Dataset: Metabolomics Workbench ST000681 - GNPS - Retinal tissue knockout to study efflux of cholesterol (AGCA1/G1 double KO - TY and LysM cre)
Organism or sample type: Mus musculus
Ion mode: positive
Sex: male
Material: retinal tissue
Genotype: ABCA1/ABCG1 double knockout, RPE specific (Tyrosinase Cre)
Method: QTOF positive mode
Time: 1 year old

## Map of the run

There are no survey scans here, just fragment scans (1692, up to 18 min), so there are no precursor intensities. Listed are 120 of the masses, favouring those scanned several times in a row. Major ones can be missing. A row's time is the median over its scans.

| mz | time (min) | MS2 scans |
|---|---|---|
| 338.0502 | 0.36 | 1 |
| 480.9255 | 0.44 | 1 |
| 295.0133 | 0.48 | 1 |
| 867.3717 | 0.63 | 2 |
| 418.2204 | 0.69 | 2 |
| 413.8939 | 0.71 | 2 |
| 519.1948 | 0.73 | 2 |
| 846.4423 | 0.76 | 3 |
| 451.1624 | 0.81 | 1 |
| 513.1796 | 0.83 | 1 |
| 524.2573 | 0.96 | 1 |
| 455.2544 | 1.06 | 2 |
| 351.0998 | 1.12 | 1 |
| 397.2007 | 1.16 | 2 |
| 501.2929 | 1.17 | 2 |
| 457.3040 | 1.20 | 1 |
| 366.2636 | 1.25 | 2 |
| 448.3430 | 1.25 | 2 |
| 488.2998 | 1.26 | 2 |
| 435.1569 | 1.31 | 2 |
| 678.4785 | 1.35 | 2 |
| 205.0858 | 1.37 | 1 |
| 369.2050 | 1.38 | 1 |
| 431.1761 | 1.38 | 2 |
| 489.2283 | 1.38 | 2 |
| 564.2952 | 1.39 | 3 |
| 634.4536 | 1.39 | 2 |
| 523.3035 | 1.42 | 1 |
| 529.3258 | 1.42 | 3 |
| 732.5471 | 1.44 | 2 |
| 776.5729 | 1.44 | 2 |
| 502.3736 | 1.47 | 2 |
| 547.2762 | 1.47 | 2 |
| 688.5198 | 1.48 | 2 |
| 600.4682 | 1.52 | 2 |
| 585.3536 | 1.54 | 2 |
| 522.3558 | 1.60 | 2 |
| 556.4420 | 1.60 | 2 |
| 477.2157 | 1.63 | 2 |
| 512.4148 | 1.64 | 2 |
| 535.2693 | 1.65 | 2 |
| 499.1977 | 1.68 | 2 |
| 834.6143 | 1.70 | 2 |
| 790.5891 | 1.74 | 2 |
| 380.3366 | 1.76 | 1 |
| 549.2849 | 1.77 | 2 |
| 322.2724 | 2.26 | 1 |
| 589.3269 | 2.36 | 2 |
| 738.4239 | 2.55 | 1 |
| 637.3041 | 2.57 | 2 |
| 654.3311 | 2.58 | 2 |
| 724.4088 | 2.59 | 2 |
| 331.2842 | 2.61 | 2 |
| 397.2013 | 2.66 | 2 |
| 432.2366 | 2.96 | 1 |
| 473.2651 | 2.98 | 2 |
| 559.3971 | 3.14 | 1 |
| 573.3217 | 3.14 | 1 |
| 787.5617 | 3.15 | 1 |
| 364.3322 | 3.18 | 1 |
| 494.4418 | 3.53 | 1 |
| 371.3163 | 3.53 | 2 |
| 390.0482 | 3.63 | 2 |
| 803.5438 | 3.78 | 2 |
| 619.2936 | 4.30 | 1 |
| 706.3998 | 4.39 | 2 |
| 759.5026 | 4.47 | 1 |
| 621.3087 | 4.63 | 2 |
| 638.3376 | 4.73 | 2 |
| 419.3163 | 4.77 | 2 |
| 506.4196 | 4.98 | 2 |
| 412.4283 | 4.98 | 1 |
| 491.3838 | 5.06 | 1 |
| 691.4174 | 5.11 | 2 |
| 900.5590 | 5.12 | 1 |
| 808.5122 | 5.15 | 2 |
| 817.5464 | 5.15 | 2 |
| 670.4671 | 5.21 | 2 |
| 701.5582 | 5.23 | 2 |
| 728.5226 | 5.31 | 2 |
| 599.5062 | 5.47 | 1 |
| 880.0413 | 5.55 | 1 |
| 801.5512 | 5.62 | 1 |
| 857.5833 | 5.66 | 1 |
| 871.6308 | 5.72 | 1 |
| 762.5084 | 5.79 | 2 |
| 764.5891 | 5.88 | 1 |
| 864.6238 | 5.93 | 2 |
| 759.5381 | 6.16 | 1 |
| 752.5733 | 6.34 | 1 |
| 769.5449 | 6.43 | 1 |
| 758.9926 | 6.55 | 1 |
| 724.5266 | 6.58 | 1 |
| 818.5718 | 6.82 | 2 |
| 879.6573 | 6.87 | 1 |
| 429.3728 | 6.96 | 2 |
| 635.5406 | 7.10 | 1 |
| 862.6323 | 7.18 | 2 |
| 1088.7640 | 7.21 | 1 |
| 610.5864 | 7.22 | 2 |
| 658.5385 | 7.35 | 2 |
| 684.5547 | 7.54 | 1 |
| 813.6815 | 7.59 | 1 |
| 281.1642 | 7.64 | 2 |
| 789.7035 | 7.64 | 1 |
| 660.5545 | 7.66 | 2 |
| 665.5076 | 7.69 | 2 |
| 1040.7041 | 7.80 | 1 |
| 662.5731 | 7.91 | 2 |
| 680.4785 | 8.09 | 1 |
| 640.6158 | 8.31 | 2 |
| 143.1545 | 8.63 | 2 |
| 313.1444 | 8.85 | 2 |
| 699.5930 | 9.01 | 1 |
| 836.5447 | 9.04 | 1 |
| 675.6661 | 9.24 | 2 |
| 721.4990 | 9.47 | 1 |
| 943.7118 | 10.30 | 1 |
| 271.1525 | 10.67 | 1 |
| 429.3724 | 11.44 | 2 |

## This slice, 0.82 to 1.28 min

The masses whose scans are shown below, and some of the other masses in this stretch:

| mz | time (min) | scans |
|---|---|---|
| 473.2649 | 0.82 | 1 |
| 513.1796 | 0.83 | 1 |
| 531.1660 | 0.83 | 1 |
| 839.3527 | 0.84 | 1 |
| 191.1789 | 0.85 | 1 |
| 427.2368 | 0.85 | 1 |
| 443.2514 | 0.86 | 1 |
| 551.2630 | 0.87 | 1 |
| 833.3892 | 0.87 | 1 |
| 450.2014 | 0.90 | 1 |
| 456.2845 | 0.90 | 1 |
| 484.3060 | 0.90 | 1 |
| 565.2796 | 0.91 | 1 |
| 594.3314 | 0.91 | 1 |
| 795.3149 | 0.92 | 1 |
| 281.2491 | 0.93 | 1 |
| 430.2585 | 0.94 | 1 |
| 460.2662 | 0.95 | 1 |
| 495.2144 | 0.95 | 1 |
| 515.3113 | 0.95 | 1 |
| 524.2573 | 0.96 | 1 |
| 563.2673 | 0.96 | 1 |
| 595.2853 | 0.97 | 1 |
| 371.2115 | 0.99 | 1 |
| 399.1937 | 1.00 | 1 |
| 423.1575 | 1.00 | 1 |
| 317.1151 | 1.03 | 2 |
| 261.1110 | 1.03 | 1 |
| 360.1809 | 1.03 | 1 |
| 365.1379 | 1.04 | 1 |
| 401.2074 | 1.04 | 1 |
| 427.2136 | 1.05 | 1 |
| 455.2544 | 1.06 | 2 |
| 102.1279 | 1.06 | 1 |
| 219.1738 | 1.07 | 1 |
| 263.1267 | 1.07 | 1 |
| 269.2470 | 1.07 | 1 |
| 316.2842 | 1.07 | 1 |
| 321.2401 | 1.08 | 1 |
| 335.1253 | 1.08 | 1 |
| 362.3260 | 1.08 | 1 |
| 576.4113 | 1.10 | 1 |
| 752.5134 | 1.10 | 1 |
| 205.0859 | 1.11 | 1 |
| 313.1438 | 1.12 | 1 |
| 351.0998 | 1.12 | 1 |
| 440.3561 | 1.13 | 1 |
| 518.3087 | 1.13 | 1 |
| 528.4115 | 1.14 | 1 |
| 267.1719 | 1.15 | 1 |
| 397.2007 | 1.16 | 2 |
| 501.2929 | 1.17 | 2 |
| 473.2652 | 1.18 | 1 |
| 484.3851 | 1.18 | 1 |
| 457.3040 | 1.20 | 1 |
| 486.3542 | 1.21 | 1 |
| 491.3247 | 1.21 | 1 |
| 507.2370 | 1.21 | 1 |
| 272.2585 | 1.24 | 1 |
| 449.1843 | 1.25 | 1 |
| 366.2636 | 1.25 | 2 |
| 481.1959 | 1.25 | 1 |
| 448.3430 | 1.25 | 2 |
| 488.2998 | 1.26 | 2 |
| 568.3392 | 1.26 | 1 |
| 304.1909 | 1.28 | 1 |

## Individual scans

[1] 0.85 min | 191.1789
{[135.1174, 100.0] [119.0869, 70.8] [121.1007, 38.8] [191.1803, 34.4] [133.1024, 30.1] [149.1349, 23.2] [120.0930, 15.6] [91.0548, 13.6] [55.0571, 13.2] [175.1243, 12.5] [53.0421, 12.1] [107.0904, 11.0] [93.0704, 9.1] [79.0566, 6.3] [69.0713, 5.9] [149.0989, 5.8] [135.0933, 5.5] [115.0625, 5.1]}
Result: Composition C14H23+; not identified further. (p = 1.00).
Fragment ions: 69.0713 C5H9+ | 91.0548 C7H7+ | 93.0704 C7H9+ loss of C7H14 | 119.0869 C9H11+ loss of C5H12 | 121.1007 C9H13+ loss of C5H10 | 133.1024 C10H13+ loss of C4H10 | 135.1174 C10H15+ loss of C4H8 | 191.1803 precursor

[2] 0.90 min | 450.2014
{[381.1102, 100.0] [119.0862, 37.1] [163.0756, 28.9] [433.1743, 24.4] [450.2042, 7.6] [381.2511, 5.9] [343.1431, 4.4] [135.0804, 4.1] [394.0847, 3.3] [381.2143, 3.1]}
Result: Neutral losses: NH3 to 433.1743. Fragments with one fitting formula: 119.0862 C9H11+. Formula: undetermined. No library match.

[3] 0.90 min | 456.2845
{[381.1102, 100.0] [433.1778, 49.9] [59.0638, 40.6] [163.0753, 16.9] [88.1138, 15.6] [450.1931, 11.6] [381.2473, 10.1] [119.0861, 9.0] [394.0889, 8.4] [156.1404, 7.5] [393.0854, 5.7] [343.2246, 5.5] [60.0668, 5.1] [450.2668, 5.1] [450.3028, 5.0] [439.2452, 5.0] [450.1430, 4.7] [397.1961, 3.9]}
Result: Fragments with one fitting formula: 119.0861 C9H11+, 88.1138 C5H14N+. Formula: undetermined. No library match.

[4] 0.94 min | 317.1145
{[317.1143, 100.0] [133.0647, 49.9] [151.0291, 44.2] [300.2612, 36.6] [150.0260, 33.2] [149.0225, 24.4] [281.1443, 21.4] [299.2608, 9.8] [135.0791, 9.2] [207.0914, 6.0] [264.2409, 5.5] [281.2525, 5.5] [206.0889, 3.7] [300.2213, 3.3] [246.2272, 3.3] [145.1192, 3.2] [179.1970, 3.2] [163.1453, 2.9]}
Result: Composition C16H22KO4+; not identified further. A better scan would help confirm this.

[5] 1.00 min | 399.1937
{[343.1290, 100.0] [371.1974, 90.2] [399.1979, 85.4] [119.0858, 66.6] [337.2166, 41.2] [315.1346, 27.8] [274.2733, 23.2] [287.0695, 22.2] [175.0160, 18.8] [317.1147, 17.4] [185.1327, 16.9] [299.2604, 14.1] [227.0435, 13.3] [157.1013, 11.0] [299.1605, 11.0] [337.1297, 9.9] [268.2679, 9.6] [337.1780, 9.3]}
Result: Neutral losses: CO to 371.1974. Fragments with one fitting formula: 119.0858 C9H11+. Formula: undetermined. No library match.

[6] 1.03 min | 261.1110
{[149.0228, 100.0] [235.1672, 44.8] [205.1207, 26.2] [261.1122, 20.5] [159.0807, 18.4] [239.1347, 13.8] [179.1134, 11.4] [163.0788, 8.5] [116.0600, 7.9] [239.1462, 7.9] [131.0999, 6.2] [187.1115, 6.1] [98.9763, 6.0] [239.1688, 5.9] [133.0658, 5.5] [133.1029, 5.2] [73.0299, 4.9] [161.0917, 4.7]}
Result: Ion formula probably C15H17O4+. A better scan would help confirm this. (p = 0.84).
Fragment ions: 73.0299 C3H5O2+ | 133.0658 C9H9O+ | 133.1029 C10H13+ | 149.0228 C8H5O3+ | 159.0807 C11H11O+ | 187.1115 C13H15O+ loss of C2H2O3 | 261.1122 precursor

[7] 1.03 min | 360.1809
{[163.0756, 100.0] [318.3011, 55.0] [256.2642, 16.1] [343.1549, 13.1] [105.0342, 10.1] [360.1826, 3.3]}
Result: Ion formula probably C20H26NO5+. Another ion of the same compound would help confirm this. (p = 0.71).
Fragment ions: 105.0342 C7H5O+ | 163.0756 C10H11O2+ | 343.1549 C20H23O5+ loss of NH3 | 360.1826 precursor

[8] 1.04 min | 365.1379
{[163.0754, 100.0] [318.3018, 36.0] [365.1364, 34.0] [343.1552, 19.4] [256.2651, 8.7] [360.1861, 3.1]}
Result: Ion formula probably C20H22NaO5+. Another ion of the same compound would help confirm this. (p = 0.51).
Fragment ions: 163.0754 C10H11O2+ | 365.1364 precursor

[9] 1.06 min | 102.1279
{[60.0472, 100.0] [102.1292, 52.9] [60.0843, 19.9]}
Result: Ion formula probably C6H16N+. Much of the strong signal is not assigned to this ion.

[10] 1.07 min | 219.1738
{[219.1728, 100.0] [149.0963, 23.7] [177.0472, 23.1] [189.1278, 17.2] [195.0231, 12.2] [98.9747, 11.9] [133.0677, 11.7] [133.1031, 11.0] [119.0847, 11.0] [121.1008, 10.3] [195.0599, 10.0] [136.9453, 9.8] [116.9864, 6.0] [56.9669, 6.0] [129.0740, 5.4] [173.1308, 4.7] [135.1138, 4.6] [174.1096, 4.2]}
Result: Ion formula probably C15H23O+.

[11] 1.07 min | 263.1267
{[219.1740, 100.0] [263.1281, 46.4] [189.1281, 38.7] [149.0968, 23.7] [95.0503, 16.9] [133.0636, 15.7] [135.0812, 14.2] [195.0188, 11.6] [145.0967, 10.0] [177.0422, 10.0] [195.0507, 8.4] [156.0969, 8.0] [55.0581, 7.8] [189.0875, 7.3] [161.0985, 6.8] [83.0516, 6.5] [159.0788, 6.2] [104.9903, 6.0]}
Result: Ion formula probably C15H19O4+.

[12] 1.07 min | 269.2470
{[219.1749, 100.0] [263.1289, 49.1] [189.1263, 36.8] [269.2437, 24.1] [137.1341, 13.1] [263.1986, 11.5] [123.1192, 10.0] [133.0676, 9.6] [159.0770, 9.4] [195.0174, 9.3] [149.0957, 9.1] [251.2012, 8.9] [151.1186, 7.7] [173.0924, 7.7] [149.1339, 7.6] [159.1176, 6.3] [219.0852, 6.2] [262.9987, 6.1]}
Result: Fragments with one fitting formula: 137.1341 C10H17+. Formula: undetermined. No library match.

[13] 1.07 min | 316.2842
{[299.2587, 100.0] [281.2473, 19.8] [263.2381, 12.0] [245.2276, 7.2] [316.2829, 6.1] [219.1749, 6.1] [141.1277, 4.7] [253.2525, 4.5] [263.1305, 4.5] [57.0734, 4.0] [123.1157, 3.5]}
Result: Composition C18H38NO3+; not identified further. (p = 1.00).
Fragment ions: 141.1277 C9H17O+ | 245.2276 C18H29+ | 253.2525 C17H33O+ loss of CH5NO2 | 263.2381 C18H31O+ loss of 2 H2O + NH3 | 281.2473 C18H33O2+ loss of H2O + NH3 | 299.2587 C18H35O3+ loss of NH3 | 316.2829 precursor

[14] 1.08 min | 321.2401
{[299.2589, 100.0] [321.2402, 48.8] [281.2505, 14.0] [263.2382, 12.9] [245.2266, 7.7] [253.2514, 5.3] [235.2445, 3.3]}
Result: Composition C18H34NaO3+; not identified further. Another ion of the same compound would help confirm this. Much of the strong signal is not assigned to this ion.

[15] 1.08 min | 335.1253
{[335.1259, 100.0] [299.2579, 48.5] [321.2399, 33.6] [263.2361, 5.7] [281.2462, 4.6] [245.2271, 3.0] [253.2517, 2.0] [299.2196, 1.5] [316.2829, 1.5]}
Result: Ion formula probably C16H24KO5+. Another ion of the same compound would help confirm this.

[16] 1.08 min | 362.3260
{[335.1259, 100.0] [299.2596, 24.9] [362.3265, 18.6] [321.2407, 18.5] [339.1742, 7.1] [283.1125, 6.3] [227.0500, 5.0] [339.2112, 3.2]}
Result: Ion formula probably C20H44NO4+. A better scan would help confirm this. Much of the strong signal is not assigned to this ion.

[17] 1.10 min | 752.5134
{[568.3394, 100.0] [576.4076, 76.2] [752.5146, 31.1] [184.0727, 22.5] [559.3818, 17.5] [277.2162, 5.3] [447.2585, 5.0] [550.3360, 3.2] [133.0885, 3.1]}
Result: Ranked ion formulas (unconfirmed): C38H74NO13+ 0.19. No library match.

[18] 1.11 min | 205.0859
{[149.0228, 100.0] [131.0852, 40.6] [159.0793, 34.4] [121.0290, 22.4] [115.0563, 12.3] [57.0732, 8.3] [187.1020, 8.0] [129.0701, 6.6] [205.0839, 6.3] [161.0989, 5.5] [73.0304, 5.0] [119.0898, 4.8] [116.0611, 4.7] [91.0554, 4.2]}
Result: Composition C12H13O3+; not identified further. (p = 0.99).
Fragment ions: 91.0554 C7H7+ | 121.0290 C7H5O2+ loss of C5H8O | 129.0701 C10H9+ loss of C2H4O3 | 131.0852 C10H11+ loss of C2H2O3 | 149.0228 C8H5O3+ loss of C4H8

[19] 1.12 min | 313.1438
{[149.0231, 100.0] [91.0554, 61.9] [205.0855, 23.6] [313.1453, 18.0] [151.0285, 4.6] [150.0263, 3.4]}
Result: [M+H]+ of C19H20O4; probably Benzyl butyl phthalate, CCCCOC(=O)c1ccccc1C(=O)OCc1ccccc1 or a near isomer. (p = 0.81). Likely class: Benzene and substituted derivatives.
Fragment ions: 91.0554 C7H7+ | 149.0231 C8H5O3+ | 205.0855 C12H13O3+ | 313.1453 precursor
Candidates for C19H20O4 [M+H]+, with the chance of each: Benzyl butyl phthalate, CCCCOC(=O)c1ccccc1C(=O)OCc1ccccc1: 0.45 | not listed: 0.55

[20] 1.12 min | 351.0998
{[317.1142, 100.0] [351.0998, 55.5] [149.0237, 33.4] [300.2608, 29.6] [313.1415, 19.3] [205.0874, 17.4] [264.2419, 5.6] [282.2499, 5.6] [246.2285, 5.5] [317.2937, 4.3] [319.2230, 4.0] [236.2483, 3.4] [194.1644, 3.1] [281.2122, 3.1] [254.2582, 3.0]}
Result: Elutes with scan 19, and together they fit one molecule, C19H20O4, as [M+H]+ there and [M+K]+ here. That would make the ion C19H20KO4+.

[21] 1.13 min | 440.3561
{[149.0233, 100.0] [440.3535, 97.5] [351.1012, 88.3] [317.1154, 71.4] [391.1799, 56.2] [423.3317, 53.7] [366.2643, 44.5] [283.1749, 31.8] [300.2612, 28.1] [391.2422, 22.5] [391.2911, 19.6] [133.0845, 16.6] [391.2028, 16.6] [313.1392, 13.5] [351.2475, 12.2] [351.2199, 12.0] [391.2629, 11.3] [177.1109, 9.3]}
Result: Neutral losses: NH3 to 423.3317. Formula: undetermined. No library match.

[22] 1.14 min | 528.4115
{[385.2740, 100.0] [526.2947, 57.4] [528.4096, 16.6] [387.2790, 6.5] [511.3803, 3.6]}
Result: Ion formula probably C26H58NO9+. A better scan would help confirm this. Much of the strong signal is not assigned to this ion.

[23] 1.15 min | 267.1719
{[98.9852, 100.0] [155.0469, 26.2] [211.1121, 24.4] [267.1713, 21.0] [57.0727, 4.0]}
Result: Tributyl phosphate, CCCCOP(=O)(OCCCC)OCCCC; C12H27O4P, [M+H]+. No standard was run. (p = 0.92).
Fragment ions: 98.9852 H4O4P+ | 155.0469 C4H12O4P+ | 267.1713 precursor
Candidates for C12H27O4P [M+H]+, with the chance of each: Tributyl phosphate, CCCCOP(=O)(OCCCC)OCCCC: 0.92 | not listed: 0.08

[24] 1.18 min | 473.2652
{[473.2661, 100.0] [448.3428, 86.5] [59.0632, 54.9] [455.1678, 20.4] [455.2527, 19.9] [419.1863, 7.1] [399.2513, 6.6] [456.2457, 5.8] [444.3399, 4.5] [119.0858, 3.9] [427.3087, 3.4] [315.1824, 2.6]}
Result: Ion formula probably C22H43NaO7P+. Another ion of the same compound would help confirm this. Much of the strong signal is not assigned to this ion.

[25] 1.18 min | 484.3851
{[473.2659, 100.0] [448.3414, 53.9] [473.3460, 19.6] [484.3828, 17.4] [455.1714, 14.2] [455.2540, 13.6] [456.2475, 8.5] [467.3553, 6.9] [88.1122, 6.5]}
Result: Ion formula probably C24H54NO8+. This spectrum alone may not be enough to confirm it. Much of the strong signal is not assigned to this ion.

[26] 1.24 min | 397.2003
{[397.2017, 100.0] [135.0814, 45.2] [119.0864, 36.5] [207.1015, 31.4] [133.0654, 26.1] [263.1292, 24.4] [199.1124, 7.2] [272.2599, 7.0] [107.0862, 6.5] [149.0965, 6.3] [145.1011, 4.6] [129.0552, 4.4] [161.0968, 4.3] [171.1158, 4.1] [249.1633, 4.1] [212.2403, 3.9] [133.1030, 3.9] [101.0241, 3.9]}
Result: Ion formula probably C24H29O5+. (p = 0.58).
Fragment ions: 101.0241 C4H5O3+ | 107.0862 C8H11+ | 119.0864 C9H11+ | 129.0552 C6H9O3+ | 133.0654 C9H9O+ | 133.1030 C10H13+ | 135.0814 C9H11O+ | 145.1011 C11H13+ | 149.0965 C10H13O+ | 161.0968 C11H13O+ | 171.1158 C13H15+ | 199.1124 C14H15O+ | 207.1015 C12H15O3+ | 249.1633 C19H21+ | 263.1292 C15H19O4+ | 397.2017 precursor
Candidates for C24H30O6 [M+H-H2O]+, with the chance of each: Dimethyldibenzylidene sorbitol, Cc1ccc(C2OC3COC(c4ccc(C)c(C)c4)OC3C(C(O)CO)O2)cc1C: 0.10 | Cc1cc(C)cc(C2OC3COC(c4cc(C)cc(C)c4)OC3C(C(O)CO)O2)c1: 0.03 | not listed: 0.87

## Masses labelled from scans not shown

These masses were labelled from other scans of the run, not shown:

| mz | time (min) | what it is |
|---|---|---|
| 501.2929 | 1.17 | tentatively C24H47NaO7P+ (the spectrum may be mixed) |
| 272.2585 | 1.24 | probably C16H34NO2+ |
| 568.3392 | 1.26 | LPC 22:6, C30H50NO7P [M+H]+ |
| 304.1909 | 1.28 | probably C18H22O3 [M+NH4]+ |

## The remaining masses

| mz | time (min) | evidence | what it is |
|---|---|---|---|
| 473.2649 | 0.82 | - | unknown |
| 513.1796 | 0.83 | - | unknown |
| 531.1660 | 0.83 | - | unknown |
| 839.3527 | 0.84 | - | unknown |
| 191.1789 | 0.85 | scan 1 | C14H23+ |
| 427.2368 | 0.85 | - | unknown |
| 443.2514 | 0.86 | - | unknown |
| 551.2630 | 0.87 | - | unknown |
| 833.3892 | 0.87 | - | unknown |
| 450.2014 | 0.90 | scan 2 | unknown |
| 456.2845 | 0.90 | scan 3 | unknown |
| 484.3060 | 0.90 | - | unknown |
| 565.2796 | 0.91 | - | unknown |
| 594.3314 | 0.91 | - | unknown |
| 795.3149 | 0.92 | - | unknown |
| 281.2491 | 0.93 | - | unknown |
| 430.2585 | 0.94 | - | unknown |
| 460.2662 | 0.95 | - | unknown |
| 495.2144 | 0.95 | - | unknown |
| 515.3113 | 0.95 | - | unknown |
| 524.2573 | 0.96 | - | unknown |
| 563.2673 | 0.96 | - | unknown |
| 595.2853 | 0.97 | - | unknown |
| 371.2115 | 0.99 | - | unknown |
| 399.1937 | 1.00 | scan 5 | unknown |
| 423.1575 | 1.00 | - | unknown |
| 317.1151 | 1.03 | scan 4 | probably C16H22KO4+ |
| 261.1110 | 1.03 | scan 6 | tentatively C15H17O4+ |
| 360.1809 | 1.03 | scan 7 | tentatively C20H26NO5+ |
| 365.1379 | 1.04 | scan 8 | tentatively C20H22NaO5+ |
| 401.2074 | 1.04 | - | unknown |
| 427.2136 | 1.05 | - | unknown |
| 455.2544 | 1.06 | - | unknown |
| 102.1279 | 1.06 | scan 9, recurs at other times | tentatively C6H16N+ (the spectrum may be mixed) (perhaps background, or a peak's tail) |
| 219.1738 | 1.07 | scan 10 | tentatively C15H23O+ |
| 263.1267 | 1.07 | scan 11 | tentatively C15H19O4+ |
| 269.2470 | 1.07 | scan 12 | unknown |
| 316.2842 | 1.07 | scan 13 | C18H38NO3+ |
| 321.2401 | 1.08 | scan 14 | probably C18H34NaO3+ (the spectrum may be mixed) |
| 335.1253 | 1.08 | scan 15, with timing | tentatively C16H24KO5+, though it may just be [M+Na]+ of the molecule that gives 313.1438 (likely Benzyl butyl phthalate or an isomer), usually a lab contaminant |
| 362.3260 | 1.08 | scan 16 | tentatively C20H44NO4+ (the spectrum may be mixed) |
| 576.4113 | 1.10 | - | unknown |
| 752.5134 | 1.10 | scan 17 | unknown |
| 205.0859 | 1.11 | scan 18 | C12H13O3+ |
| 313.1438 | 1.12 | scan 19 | likely Benzyl butyl phthalate or an isomer, C19H20O4 [M+H]+, usually a lab contaminant |
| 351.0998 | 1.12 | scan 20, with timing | probably [M+K]+ of the molecule that gives 313.1438 (likely Benzyl butyl phthalate or an isomer), usually a lab contaminant |
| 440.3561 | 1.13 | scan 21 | unknown |
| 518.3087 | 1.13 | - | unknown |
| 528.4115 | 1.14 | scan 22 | tentatively C26H58NO9+ (the spectrum may be mixed) |
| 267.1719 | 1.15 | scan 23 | Tributyl phosphate, C12H27O4P [M+H]+, usually a lab contaminant |
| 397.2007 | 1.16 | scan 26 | tentatively C24H29O5+ |
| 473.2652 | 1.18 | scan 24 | tentatively C22H43NaO7P+ (the spectrum may be mixed) |
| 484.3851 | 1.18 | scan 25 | tentatively C24H54NO8+ (the spectrum may be mixed) |
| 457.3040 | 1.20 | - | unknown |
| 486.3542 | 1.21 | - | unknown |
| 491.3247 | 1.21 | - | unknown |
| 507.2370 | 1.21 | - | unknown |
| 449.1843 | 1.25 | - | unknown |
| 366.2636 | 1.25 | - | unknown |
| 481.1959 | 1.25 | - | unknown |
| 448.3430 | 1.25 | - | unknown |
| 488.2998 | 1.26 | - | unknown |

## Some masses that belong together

- At 1.12 min, 2 masses probably come from one molecule, likely Benzyl butyl phthalate or an isomer (C19H20O4), usually a lab contaminant: 313.1438 [M+H]+ and 351.0998 [M+K]+.